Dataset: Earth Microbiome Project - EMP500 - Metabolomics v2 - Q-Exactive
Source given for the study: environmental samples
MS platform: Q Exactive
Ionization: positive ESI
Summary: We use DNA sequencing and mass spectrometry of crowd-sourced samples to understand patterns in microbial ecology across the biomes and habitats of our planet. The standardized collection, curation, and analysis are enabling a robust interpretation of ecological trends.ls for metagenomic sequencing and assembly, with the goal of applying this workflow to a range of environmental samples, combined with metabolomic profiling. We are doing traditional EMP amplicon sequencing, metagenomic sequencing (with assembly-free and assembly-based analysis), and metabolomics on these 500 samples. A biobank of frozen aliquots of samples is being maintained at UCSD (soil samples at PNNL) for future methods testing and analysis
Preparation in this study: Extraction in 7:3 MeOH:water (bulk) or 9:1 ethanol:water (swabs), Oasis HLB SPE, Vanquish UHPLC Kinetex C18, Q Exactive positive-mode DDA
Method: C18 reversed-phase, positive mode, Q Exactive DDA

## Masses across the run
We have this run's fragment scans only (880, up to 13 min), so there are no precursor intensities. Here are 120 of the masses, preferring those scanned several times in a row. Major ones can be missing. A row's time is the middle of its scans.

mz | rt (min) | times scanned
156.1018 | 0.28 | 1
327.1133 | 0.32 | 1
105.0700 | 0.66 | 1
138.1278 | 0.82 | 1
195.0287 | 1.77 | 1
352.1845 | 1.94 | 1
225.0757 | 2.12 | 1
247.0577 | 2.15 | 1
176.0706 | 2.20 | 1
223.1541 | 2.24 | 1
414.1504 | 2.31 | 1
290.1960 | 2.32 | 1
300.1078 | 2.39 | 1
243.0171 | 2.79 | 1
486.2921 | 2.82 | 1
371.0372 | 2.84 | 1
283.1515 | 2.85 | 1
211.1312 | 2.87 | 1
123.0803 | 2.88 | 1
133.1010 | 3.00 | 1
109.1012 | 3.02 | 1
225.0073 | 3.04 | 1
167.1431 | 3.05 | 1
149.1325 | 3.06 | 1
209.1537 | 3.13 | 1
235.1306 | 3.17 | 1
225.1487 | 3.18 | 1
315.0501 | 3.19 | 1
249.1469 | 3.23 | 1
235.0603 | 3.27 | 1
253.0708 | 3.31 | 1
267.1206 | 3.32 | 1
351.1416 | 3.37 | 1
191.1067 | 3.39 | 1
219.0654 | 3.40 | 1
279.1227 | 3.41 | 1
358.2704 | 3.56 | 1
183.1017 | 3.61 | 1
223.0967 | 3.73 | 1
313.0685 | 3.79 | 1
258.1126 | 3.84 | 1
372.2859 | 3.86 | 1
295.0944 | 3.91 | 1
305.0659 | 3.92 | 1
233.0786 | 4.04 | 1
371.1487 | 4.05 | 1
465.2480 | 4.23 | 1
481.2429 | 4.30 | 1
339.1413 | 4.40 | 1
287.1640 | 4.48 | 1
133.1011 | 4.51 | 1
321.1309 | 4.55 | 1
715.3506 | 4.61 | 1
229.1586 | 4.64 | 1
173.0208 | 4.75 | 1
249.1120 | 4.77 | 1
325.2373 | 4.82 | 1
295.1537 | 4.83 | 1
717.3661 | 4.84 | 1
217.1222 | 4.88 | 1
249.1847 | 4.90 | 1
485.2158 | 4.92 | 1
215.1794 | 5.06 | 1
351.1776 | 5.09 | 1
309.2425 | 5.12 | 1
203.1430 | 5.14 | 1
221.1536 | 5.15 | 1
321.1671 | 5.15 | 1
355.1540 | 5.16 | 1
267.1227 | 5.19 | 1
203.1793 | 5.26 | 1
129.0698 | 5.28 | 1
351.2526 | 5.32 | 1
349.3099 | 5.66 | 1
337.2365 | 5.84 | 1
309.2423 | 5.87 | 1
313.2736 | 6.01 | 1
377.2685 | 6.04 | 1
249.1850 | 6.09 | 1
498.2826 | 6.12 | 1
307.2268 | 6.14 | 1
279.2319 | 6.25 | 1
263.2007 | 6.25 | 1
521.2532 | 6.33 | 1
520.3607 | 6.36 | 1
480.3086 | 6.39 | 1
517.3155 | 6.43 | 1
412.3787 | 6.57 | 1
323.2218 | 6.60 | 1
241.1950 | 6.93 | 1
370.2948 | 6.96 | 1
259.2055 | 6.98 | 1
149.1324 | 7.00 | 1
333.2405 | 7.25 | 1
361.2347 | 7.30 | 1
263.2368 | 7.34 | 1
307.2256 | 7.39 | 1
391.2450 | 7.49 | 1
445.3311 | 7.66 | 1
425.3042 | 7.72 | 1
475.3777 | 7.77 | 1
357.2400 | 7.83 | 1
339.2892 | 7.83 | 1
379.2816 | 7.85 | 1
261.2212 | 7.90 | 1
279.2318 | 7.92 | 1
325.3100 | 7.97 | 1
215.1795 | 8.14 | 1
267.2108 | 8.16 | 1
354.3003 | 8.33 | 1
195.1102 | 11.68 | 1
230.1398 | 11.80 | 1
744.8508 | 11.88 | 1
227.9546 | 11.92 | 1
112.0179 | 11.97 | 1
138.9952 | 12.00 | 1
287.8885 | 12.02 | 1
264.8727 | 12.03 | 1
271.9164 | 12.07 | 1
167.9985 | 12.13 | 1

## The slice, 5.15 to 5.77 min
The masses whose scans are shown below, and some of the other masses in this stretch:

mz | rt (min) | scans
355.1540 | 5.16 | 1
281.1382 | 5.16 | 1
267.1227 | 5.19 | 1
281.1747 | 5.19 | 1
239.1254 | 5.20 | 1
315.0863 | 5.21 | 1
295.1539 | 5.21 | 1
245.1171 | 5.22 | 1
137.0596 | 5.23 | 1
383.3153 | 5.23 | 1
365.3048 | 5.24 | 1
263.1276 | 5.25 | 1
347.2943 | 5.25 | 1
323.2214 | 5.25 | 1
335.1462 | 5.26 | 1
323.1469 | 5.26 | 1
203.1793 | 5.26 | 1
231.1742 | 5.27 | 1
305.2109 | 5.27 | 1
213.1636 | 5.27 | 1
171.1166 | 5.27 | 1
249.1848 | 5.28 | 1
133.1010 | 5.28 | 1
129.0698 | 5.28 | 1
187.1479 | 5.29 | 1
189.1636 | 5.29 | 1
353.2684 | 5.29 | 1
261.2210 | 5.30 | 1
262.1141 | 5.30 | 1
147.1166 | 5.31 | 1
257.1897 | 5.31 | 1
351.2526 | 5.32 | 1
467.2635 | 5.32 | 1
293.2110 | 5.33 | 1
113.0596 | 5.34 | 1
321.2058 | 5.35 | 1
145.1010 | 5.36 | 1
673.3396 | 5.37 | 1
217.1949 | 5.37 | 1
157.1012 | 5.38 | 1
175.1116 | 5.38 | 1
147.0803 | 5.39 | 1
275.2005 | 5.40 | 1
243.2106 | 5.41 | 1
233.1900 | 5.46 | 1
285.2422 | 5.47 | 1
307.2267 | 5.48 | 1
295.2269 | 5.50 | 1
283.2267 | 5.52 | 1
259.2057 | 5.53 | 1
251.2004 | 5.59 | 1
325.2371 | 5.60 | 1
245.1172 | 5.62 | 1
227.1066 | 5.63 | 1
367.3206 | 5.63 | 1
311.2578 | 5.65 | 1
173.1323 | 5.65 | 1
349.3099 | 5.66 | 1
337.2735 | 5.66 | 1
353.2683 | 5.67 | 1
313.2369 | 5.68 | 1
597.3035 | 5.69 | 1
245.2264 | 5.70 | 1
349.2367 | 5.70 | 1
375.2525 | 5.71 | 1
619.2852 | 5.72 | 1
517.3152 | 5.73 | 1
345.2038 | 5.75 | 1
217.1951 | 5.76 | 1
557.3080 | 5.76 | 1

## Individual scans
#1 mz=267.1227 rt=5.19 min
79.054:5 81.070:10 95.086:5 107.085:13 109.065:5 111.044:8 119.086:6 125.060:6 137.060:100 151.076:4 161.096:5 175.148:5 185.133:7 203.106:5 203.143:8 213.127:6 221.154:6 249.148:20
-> The ion is C14H19O5+.
Peak assignments:
- 203.106: C13H15O2+ (CH2O2 + H2O lost)
- 161.096: C11H13O+
- 151.076: C9H11O2+
- 137.060: C8H9O2+
- 125.060: C7H9O2+
- 119.086: C9H11+
- 111.044: C6H7O2+
- 109.065: C7H9O+
- 107.085: C8H11+
- 95.086: C7H11+
- 81.070: C6H9+
- 79.054: C6H7+

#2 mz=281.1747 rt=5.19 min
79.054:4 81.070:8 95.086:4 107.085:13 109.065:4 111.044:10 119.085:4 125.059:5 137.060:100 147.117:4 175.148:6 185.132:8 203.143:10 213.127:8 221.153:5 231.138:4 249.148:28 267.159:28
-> C16H25O4+; most likely C16H24O4 as [M+H]+. No structure assigned.
Peak assignments:
- 267.159: C15H23O4+ (CH2 lost)
- 249.148: C15H21O3+ (CH4O lost)
- 231.138: C15H19O2+
- 221.153: C14H21O2+ (C2H4O2 lost)
- 213.127: C15H17O+
- 203.143: C14H19O+ (C2H6O3 lost)
- 185.132: C14H17+
- 175.148: C13H19+
- 147.117: C11H15+
- 137.060: C8H9O2+
- 125.059: C7H9O2+
- 119.085: C9H11+
- 111.044: C6H7O2+
- 109.065: C7H9O+
- 107.085: C8H11+
- 95.086: C7H11+
- 81.070: C6H9+
- 79.054: C6H7+

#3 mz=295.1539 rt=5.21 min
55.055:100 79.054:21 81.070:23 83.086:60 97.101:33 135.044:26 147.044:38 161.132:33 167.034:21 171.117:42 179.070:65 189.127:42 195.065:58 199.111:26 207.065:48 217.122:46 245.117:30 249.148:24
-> The ion is C16H23O5+.
Peak assignments:
- 249.148: C15H21O3+ (CH2O2 lost)
- 245.117: C15H17O3+
- 217.122: C14H17O2+ (C2H6O3 lost)
- 207.065: C11H11O4+ (C5H12O lost)
- 199.111: C14H15O+
- 195.065: C10H11O4+
- 189.127: C13H17O+
- 179.070: C10H11O3+
- 171.117: C13H15+
- 167.034: C8H7O4+
- 161.132: C12H17+
- 147.044: C9H7O2+
- 135.044: C8H7O2+
- 97.101: C7H13+
- 83.086: C6H11+
- 81.070: C6H9+
- 79.054: C6H7+
- 55.055: C4H7+

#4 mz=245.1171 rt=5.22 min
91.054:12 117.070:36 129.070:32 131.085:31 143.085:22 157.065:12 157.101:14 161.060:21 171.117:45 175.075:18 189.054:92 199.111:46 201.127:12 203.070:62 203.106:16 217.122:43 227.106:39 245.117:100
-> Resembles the [M+H-H2O]+ spectrum of parthenolide (C=C1C(=O)OC2C1CCC(C)=CCCC1(C)OC21, m/z 231.1380); the precursor differs by +O -H2. That gives C15H17O3+. Treat the relationship as a lead only.
Peak assignments:
- 245.117: C15H17O3+ (precursor)
- 227.106: C15H15O2+ (H2O lost)
- 217.122: C14H17O2+ (CO lost)
- 203.106: C13H15O2+ (C2H2O lost)
- 203.070: C12H11O3+ (C3H6 lost)
- 201.127: C14H17O+ (CO2 lost)
- 199.111: C14H15O+ (CH2O2 lost)
- 189.054: C11H9O3+ (C4H8 lost)
- 175.075: C11H11O2+ (C4H6O lost)
- 171.117: C13H15+ (C2H2O3 lost)
- 161.060: C10H9O2+ (C5H8O lost)
- 157.101: C12H13+ (C3H4O3 lost)
- 157.065: C11H9O+ (C4H8O2 lost)
- 143.085: C11H11+
- 131.085: C10H11+
- 129.070: C10H9+
- 117.070: C9H9+
- 91.054: C7H7+

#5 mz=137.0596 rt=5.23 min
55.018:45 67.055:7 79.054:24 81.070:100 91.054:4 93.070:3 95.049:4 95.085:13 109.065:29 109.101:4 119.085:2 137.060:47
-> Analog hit: 4-Methylcatechol | Cc1ccc(O)c(O)c1 | [M+H]+ | delta +12.0000 | +C. Formula C8H8O2, [M+H]+. Treat the relationship as a lead only.
Peak assignments:
- 137.060: C8H9O2+ (precursor)
- 109.065: C7H9O+ (CO lost)
- 95.049: C6H7O+ (C2H2O lost)
- 93.070: C7H9+ (CO2 lost)
- 91.054: C7H7+ (CH2O2 lost)
- 81.070: C6H9+ (C2O2 lost)
- 79.054: C6H7+ (C2H2O2 lost)
- 67.055: C5H7+ (C3H2O2 lost)
- 55.018: C3H3O+ (C5H6O lost)

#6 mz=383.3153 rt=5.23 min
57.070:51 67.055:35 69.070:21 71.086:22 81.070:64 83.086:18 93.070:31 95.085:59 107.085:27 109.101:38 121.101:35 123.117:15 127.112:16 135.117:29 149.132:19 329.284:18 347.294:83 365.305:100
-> C23H43O4+; most likely C23H42O4 as [M+H]+. No structure assigned.
Peak assignments:
- 365.305: C23H41O3+ (H2O lost)
- 347.294: C23H39O2+ (2 H2O lost)
- 329.284: C23H37O+ (3 H2O lost)
- 149.132: C11H17+
- 135.117: C10H15+
- 127.112: C8H15O+
- 123.117: C9H15+
- 109.101: C8H13+
- 107.085: C8H11+
- 95.085: C7H11+
- 93.070: C7H9+
- 83.086: C6H11+
- 81.070: C6H9+
- 71.086: C5H11+
- 69.070: C5H9+
- 67.055: C5H7+
- 57.070: C4H9+

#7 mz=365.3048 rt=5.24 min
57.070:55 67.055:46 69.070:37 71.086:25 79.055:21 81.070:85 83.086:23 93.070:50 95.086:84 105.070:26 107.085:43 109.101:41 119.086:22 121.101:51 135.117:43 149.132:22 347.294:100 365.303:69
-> Comes out with scan 6, and the two masses fit one molecule, C23H42O4, as [M+H]+ there and [M+H-H2O]+ here. That would make the ion C23H41O3+.
Peak assignments:
- 365.303: C23H41O3+ (precursor)
- 347.294: C23H39O2+ (H2O lost)
- 149.132: C11H17+
- 135.117: C10H15+
- 119.086: C9H11+
- 109.101: C8H13+
- 107.085: C8H11+
- 105.070: C8H9+
- 95.086: C7H11+
- 93.070: C7H9+
- 83.086: C6H11+
- 81.070: C6H9+
- 79.055: C6H7+
- 71.086: C5H11+
- 69.070: C5H9+
- 67.055: C5H7+
- 57.070: C4H9+

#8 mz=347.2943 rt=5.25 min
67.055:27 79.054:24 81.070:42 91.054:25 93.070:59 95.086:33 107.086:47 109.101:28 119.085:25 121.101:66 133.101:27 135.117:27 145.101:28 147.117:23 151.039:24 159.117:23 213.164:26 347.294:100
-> Appears at about the same time as scan 6, and together they fit one molecule, C23H42O4, as [M+H]+ there and [M+H-2H2O]+ here. The ion is then C23H39O2+.
Peak assignments:
- 347.294: C23H39O2+ (precursor)
- 159.117: C12H15+
- 147.117: C11H15+
- 145.101: C11H13+
- 135.117: C10H15+
- 133.101: C10H13+
- 119.085: C9H11+
- 109.101: C8H13+
- 107.086: C8H11+
- 95.086: C7H11+
- 93.070: C7H9+
- 91.054: C7H7+
- 81.070: C6H9+
- 79.054: C6H7+
- 67.055: C5H7+

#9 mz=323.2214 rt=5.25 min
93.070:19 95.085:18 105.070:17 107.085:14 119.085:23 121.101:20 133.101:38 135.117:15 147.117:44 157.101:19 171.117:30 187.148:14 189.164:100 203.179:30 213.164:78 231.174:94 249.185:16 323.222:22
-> The ion is C19H31O4+.
Peak assignments:
- 323.222: C19H31O4+ (precursor)
- 249.185: C16H25O2+ (C3H6O2 lost)
- 231.174: C16H23O+ (C3H8O3 lost)
- 213.164: C16H21+
- 203.179: C15H23+
- 189.164: C14H21+
- 187.148: C14H19+
- 171.117: C13H15+
- 157.101: C12H13+
- 147.117: C11H15+
- 135.117: C10H15+
- 133.101: C10H13+
- 119.085: C9H11+
- 107.085: C8H11+
- 105.070: C8H9+
- 95.085: C7H11+
- 93.070: C7H9+

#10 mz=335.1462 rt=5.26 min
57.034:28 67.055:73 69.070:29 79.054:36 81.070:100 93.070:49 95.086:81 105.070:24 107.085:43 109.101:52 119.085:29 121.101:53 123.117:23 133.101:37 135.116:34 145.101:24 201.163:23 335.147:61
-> The ion is C16H24NaO6+. Another ion of the same compound would help confirm this.
Peak assignments:
- 335.147: C16H24NaO6+ (precursor)
- 145.101: C11H13+
- 135.116: C10H15+
- 133.101: C10H13+
- 123.117: C9H15+
- 119.085: C9H11+
- 109.101: C8H13+
- 107.085: C8H11+
- 105.070: C8H9+
- 95.086: C7H11+
- 93.070: C7H9+
- 81.070: C6H9+
- 79.054: C6H7+
- 69.070: C5H9+
- 67.055: C5H7+
- 57.034: C3H5O+

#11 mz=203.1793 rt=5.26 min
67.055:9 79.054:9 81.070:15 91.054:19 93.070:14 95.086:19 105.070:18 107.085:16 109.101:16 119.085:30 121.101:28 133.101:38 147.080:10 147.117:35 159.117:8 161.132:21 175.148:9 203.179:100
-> The ion is C15H23+.
Peak assignments:
- 203.179: C15H23+ (precursor)
- 175.148: C13H19+ (C2H4 lost)
- 161.132: C12H17+ (C3H6 lost)
- 159.117: C12H15+ (C3H8 lost)
- 147.117: C11H15+ (C4H8 lost)
- 133.101: C10H13+ (C5H10 lost)
- 119.085: C9H11+ (C6H12 lost)
- 109.101: C8H13+ (C7H10 lost)
- 107.085: C8H11+ (C7H12 lost)
- 105.070: C8H9+ (C7H14 lost)
- 95.086: C7H11+
- 93.070: C7H9+
- 91.054: C7H7+
- 81.070: C6H9+
- 79.054: C6H7+
- 67.055: C5H7+

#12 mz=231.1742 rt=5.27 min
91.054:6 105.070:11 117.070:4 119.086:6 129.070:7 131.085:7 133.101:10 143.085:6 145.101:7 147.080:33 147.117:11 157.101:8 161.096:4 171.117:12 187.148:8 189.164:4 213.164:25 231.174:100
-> The ion is C16H23O+.
Peak assignments:
- 231.174: C16H23O+ (precursor)
- 213.164: C16H21+ (H2O lost)
- 189.164: C14H21+ (C2H2O lost)
- 187.148: C14H19+ (C2H4O lost)
- 171.117: C13H15+ (C3H8O lost)
- 161.096: C11H13O+ (C5H10 lost)
- 157.101: C12H13+ (C4H10O lost)
- 147.117: C11H15+ (C5H8O lost)
- 147.080: C10H11O+ (C6H12 lost)
- 145.101: C11H13+ (C5H10O lost)
- 143.085: C11H11+ (C5H12O lost)
- 133.101: C10H13+ (C6H10O lost)
- 131.085: C10H11+
- 129.070: C10H9+
- 119.086: C9H11+
- 117.070: C9H9+
- 105.070: C8H9+
- 91.054: C7H7+

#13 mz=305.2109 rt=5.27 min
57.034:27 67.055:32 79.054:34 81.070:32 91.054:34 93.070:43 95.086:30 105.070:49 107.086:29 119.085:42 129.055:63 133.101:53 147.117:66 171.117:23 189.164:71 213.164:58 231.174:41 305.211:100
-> The ion is C19H29O3+.
Peak assignments:
- 305.211: C19H29O3+ (precursor)
- 231.174: C16H23O+ (C3H6O2 lost)
- 213.164: C16H21+ (C3H8O3 lost)
- 189.164: C14H21+
- 171.117: C13H15+
- 147.117: C11H15+
- 133.101: C10H13+
- 129.055: C6H9O3+
- 119.085: C9H11+
- 107.086: C8H11+
- 105.070: C8H9+
- 95.086: C7H11+
- 93.070: C7H9+
- 91.054: C7H7+
- 81.070: C6H9+
- 79.054: C6H7+
- 67.055: C5H7+
- 57.034: C3H5O+

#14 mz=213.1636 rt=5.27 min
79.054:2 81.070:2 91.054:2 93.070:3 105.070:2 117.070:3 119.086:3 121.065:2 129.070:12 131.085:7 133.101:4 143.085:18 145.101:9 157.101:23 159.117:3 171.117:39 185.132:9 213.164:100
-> The ion is C16H21+.
Peak assignments:
- 213.164: C16H21+ (precursor)
- 185.132: C14H17+ (C2H4 lost)
- 171.117: C13H15+ (C3H6 lost)
- 159.117: C12H15+ (C4H6 lost)
- 157.101: C12H13+ (C4H8 lost)
- 145.101: C11H13+ (C5H8 lost)
- 143.085: C11H11+ (C5H10 lost)
- 133.101: C10H13+ (C6H8 lost)
- 131.085: C10H11+ (C6H10 lost)
- 129.070: C10H9+ (C6H12 lost)
- 119.086: C9H11+ (C7H10 lost)
- 117.070: C9H9+ (C7H12 lost)
- 105.070: C8H9+
- 93.070: C7H9+
- 91.054: C7H7+
- 81.070: C6H9+
- 79.054: C6H7+

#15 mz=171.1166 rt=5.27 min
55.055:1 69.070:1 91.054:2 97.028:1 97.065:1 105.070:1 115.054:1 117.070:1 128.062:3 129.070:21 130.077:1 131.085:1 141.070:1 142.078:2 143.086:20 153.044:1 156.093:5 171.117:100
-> The ion is C13H15+.
Peak assignments:
- 171.117: C13H15+ (precursor)
- 156.093: C12H12+•
- 143.086: C11H11+ (C2H4 lost)
- 142.078: C11H10+•
- 141.070: C11H9+ (C2H6 lost)
- 129.070: C10H9+ (C3H6 lost)
- 128.062: C10H8+•
- 117.070: C9H9+ (C4H6 lost)
- 115.054: C9H7+ (C4H8 lost)
- 91.054: C7H7+ (C6H8 lost)
- 69.070: C5H9+
- 55.055: C4H7+

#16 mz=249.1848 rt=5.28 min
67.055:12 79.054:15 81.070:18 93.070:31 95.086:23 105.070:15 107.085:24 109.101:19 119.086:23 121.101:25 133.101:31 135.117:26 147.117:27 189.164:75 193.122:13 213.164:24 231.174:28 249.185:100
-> The ion is C16H25O2+.
Peak assignments:
- 249.185: C16H25O2+ (precursor)
- 231.174: C16H23O+ (H2O lost)
- 213.164: C16H21+ (2 H2O lost)
- 193.122: C12H17O2+ (C4H8 lost)
- 189.164: C14H21+ (C2H4O2 lost)
- 147.117: C11H15+
- 135.117: C10H15+
- 133.101: C10H13+
- 119.086: C9H11+
- 109.101: C8H13+
- 107.085: C8H11+
- 105.070: C8H9+
- 95.086: C7H11+
- 93.070: C7H9+
- 81.070: C6H9+
- 79.054: C6H7+
- 67.055: C5H7+

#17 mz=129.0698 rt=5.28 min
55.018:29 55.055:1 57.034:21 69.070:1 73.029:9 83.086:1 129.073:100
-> No formula scored well. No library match.

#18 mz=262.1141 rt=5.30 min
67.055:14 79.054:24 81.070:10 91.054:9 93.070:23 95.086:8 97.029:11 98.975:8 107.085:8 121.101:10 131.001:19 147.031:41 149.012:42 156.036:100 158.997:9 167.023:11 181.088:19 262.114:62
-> Small ions: 107.085 C8H11+. No formula scored well. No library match.

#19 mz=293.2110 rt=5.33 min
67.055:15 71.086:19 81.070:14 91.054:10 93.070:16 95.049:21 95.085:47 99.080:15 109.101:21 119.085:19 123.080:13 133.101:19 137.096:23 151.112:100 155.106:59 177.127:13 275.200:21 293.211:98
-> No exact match. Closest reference: 8-hydroxy-8-(3-octyloxiran-2-yl)octanoic acid, CCCCCCCCC1OC1C(O)CCCCCCC(=O)O ([M+H-2H2O]+ 279.2319), shifted by +13.9793 (+O -H2). That gives C18H29O3+. The link is tentative.
Peak assignments:
- 293.211: C18H29O3+ (precursor)
- 275.200: C18H27O2+ (H2O lost)
- 177.127: C12H17O+
- 155.106: C9H15O2+
- 151.112: C10H15O+
- 137.096: C9H13O+
- 133.101: C10H13+
- 123.080: C8H11O+
- 119.085: C9H11+
- 109.101: C8H13+
- 99.080: C6H11O+
- 95.085: C7H11+
- 95.049: C6H7O+
- 93.070: C7H9+
- 91.054: C7H7+
- 81.070: C6H9+
- 71.086: C5H11+
- 67.055: C5H7+

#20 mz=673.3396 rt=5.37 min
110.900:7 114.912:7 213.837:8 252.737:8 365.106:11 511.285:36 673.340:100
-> Ion formula probably C31H54NaO14+. Another ion of the same compound would help confirm this.

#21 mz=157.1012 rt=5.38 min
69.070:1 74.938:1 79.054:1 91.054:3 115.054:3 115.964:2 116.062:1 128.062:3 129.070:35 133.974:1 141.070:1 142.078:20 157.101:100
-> The ion is C12H13+.
Peak assignments:
- 157.101: C12H13+ (precursor)
- 142.078: C11H10+•
- 129.070: C10H9+ (C2H4 lost)
- 115.054: C9H7+ (C3H6 lost)
- 91.054: C7H7+ (C5H6 lost)
- 69.070: C5H9+ (C7H4 lost)

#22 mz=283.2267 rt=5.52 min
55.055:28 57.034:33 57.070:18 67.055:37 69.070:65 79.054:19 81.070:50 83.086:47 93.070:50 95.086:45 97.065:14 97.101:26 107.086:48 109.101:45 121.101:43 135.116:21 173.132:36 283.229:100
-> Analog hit: MG 18:1 | [M+H-H2O]+ | delta -56.0626 | -C4H8. Ion formula C17H31O3+. The scaffold is a hypothesis.
Peak assignments:
- 283.229: C17H31O3+ (precursor)
- 135.116: C10H15+
- 109.101: C8H13+
- 107.086: C8H11+
- 97.101: C7H13+
- 97.065: C6H9O+
- 95.086: C7H11+
- 93.070: C7H9+
- 83.086: C6H11+
- 81.070: C6H9+
- 79.054: C6H7+
- 69.070: C5H9+
- 67.055: C5H7+
- 57.070: C4H9+
- 57.034: C3H5O+
- 55.055: C4H7+

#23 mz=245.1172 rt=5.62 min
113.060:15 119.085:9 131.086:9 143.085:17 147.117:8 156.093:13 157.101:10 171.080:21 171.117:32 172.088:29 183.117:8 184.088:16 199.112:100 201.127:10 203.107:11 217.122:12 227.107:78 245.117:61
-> The ion is C15H17O3+.
Peak assignments:
- 245.117: C15H17O3+ (precursor)
- 227.107: C15H15O2+ (H2O lost)
- 217.122: C14H17O2+ (CO lost)
- 203.107: C13H15O2+ (C2H2O lost)
- 201.127: C14H17O+ (CO2 lost)
- 199.112: C14H15O+ (CH2O2 lost)
- 184.088: C13H12O+•
- 183.117: C14H15+ (CH2O3 lost)
- 172.088: C12H12O+•
- 171.117: C13H15+ (C2H2O3 lost)
- 171.080: C12H11O+ (C3H6O2 lost)
- 157.101: C12H13+ (C3H4O3 lost)
- 156.093: C12H12+•
- 147.117: C11H15+ (C4H2O3 lost)
- 143.085: C11H11+
- 131.086: C10H11+
- 119.085: C9H11+
- 113.060: C6H9O2+

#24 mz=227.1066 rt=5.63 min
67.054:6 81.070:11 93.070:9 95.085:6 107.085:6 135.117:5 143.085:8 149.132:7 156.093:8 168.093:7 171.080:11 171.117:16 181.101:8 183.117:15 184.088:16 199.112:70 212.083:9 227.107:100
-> The ion is C15H15O2+.
Peak assignments:
- 227.107: C15H15O2+ (precursor)
- 212.083: C14H12O2+•
- 199.112: C14H15O+ (CO lost)
- 184.088: C13H12O+•
- 183.117: C14H15+ (CO2 lost)
- 181.101: C14H13+ (CH2O2 lost)
- 171.117: C13H15+ (C2O2 lost)
- 171.080: C12H11O+ (C3H4O lost)
- 168.093: C13H12+•
- 156.093: C12H12+•
- 143.085: C11H11+ (C4H4O2 lost)
- 107.085: C8H11+
- 95.085: C7H11+
- 93.070: C7H9+
- 81.070: C6H9+
- 67.054: C5H7+

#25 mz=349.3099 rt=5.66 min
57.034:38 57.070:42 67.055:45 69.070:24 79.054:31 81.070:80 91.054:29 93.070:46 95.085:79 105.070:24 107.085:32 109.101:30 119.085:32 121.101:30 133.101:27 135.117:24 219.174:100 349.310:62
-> The ion is C23H41O2+.
Peak assignments:
- 349.310: C23H41O2+ (precursor)
- 219.174: C15H23O+
- 135.117: C10H15+
- 133.101: C10H13+
- 119.085: C9H11+
- 109.101: C8H13+
- 107.085: C8H11+
- 105.070: C8H9+
- 95.085: C7H11+
- 93.070: C7H9+
- 91.054: C7H7+
- 81.070: C6H9+
- 79.054: C6H7+
- 69.070: C5H9+
- 67.055: C5H7+
- 57.070: C4H9+
- 57.034: C3H5O+

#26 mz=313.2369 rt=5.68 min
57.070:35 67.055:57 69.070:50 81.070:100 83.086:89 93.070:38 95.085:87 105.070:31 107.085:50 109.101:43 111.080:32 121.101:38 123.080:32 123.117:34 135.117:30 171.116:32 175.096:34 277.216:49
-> The ion is C18H33O4+.
Peak assignments:
- 277.216: C18H29O2+ (2 H2O lost)
- 175.096: C8H15O4+
- 135.117: C10H15+
- 123.117: C9H15+
- 123.080: C8H11O+
- 111.080: C7H11O+
- 109.101: C8H13+
- 107.085: C8H11+
- 105.070: C8H9+
- 95.085: C7H11+
- 93.070: C7H9+
- 83.086: C6H11+
- 81.070: C6H9+
- 69.070: C5H9+
- 67.055: C5H7+
- 57.070: C4H9+

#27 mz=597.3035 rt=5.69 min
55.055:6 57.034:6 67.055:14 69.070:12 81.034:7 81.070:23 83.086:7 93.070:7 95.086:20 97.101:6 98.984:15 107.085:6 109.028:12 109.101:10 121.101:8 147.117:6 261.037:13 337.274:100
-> Tentatively the lipid LPI 18:2 (C27H49O12P, [M+H]+).
Peak assignments:
- 337.274: C21H37O3+
- 261.037: C6H14O9P+
- 147.117: C11H15+
- 109.101: C8H13+
- 109.028: C6H5O2+
- 107.085: C8H11+
- 98.984: H4O4P+
- 97.101: C7H13+
- 95.086: C7H11+
- 93.070: C7H9+
- 83.086: C6H11+
- 81.070: C6H9+
- 81.034: C5H5O+
- 69.070: C5H9+
- 67.055: C5H7+
- 57.034: C3H5O+
- 55.055: C4H7+

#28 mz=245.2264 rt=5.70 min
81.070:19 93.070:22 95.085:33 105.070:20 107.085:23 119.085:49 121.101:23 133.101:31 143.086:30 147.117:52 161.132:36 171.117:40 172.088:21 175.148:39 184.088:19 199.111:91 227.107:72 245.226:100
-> The ion is C18H29+.
Peak assignments:
- 245.226: C18H29+ (precursor)
- 175.148: C13H19+ (C5H10 lost)
- 161.132: C12H17+ (C6H12 lost)
- 147.117: C11H15+ (C7H14 lost)
- 133.101: C10H13+
- 119.085: C9H11+
- 107.085: C8H11+
- 105.070: C8H9+
- 95.085: C7H11+
- 93.070: C7H9+
- 81.070: C6H9+

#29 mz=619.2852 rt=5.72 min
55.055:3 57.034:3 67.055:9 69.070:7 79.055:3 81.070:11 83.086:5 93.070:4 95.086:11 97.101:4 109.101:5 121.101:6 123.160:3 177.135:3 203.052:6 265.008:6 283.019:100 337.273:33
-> Appears at about the same time as scan 27, and together they fit one molecule, C27H49O12P, as [M+H]+ there and [M+Na]+ here. Probably LPI 18:2, C27H49O12P, as [M+Na]+.
Peak assignments:
- 337.273: C21H37O3+
- 283.019: C6H13NaO9P+
- 265.008: C6H11NaO8P+
- 203.052: C6H12NaO6+
- 109.101: C8H13+
- 97.101: C7H13+
- 95.086: C7H11+
- 83.086: C6H11+
- 81.070: C6H9+
- 69.070: C5H9+
- 67.055: C5H7+

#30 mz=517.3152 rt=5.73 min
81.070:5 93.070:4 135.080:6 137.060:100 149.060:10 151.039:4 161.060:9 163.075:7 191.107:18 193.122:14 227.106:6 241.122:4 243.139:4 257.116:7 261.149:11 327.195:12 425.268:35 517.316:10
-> The ion is C30H45O7+.
Peak assignments:
- 517.316: C30H45O7+ (precursor)
- 425.268: C27H37O4+ (C3H8O3 lost)
- 327.195: C21H27O3+
- 261.149: C16H21O3+
- 257.116: C16H17O3+
- 243.139: C16H19O2+
- 227.106: C15H15O2+
- 193.122: C12H17O2+
- 191.107: C12H15O2+
- 163.075: C10H11O2+
- 161.060: C10H9O2+
- 151.039: C8H7O3+
- 149.060: C9H9O2+
- 137.060: C8H9O2+
- 135.080: C9H11O+
- 93.070: C7H9+
- 81.070: C6H9+

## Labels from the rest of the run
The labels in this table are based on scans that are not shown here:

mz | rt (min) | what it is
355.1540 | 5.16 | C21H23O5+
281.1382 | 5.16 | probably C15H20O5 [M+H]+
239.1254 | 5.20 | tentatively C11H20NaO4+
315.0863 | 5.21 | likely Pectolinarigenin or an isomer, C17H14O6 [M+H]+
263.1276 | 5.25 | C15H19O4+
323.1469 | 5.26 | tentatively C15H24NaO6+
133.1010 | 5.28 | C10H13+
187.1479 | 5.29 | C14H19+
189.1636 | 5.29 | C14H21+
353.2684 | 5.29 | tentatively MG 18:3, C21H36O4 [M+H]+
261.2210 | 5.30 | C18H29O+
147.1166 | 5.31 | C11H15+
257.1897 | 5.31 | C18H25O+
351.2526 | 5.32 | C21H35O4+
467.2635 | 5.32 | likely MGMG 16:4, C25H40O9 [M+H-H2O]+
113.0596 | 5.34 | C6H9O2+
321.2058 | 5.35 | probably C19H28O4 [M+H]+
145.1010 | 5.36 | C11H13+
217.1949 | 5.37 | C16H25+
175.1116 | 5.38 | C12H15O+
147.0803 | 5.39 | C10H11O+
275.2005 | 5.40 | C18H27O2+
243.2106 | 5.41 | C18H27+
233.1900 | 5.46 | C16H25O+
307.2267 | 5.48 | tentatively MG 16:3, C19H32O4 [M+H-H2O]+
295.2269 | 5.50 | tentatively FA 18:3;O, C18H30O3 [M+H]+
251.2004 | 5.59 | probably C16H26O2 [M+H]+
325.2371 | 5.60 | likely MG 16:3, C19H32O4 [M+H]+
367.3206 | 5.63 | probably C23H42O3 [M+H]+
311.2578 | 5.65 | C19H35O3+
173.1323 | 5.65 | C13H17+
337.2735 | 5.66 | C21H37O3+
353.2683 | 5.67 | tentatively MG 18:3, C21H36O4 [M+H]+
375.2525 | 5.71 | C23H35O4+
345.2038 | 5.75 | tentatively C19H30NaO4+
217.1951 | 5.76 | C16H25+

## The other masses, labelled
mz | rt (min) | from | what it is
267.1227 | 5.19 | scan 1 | C14H19O5+
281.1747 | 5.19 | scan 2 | probably C16H24O4 [M+H]+
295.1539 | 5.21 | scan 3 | C16H23O5+
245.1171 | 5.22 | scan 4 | C15H17O3+
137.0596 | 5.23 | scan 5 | probably C8H8O2 [M+H]+
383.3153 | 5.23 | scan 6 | probably C23H42O4 [M+H]+
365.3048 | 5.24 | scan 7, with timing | probably [M+H-H2O]+ of the molecule that gives 383.3153 (C23H42O4)
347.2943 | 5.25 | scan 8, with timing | probably [M+H-2H2O]+ of the molecule that gives 383.3153 (C23H42O4)
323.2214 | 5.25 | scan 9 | C19H31O4+
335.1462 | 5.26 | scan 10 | probably C16H24NaO6+
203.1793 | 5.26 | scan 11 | C15H23+
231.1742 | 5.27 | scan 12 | C16H23O+
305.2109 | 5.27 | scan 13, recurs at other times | C19H29O3+ (perhaps background, or a peak's tail)
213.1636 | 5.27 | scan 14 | C16H21+
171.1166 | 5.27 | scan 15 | C13H15+
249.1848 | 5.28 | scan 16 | C16H25O2+
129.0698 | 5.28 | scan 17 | unlabelled
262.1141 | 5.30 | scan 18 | unlabelled
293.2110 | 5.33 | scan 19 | C18H29O3+
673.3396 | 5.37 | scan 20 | tentatively C31H54NaO14+
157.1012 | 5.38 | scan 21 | C12H13+
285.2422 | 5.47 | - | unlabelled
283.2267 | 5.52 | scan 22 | C17H31O3+
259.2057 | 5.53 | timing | probably [M+H-2H2O]+ of the molecule that gives 295.2269 (tentatively FA 18:3;O)
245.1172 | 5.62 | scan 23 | C15H17O3+
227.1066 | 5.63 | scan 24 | C15H15O2+
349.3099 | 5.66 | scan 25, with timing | probably [M+H-H2O]+ of the molecule that gives 367.3206 (C23H42O3)
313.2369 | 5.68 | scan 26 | C18H33O4+
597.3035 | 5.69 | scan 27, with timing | probably [M+H]+ of the molecule that gives 619.2852 (likely LPI 18:2)
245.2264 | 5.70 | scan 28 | C18H29+
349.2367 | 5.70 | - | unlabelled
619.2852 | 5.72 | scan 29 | likely LPI 18:2, C27H49O12P [M+Na]+
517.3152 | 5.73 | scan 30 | C30H45O7+
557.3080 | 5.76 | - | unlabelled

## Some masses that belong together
- At 5.23 min, 3 masses probably come from one molecule, C23H42O4: 383.3153 [M+H]+, 365.3048 [M+H-H2O]+ and 347.2943 [M+H-2H2O]+.
- At 5.50 min, 2 masses probably come from one molecule, tentatively FA 18:3;O (C18H30O3): 295.2269 [M+H]+ and 259.2057 [M+H-2H2O]+.
- At 5.63 min, 2 masses probably come from one molecule, C23H42O3: 367.3206 [M+H]+ and 349.3099 [M+H-H2O]+.
- At 5.72 min, 2 masses probably come from one molecule, likely LPI 18:2 (C27H49O12P): 619.2852 [M+Na]+ and 597.3035 [M+H]+.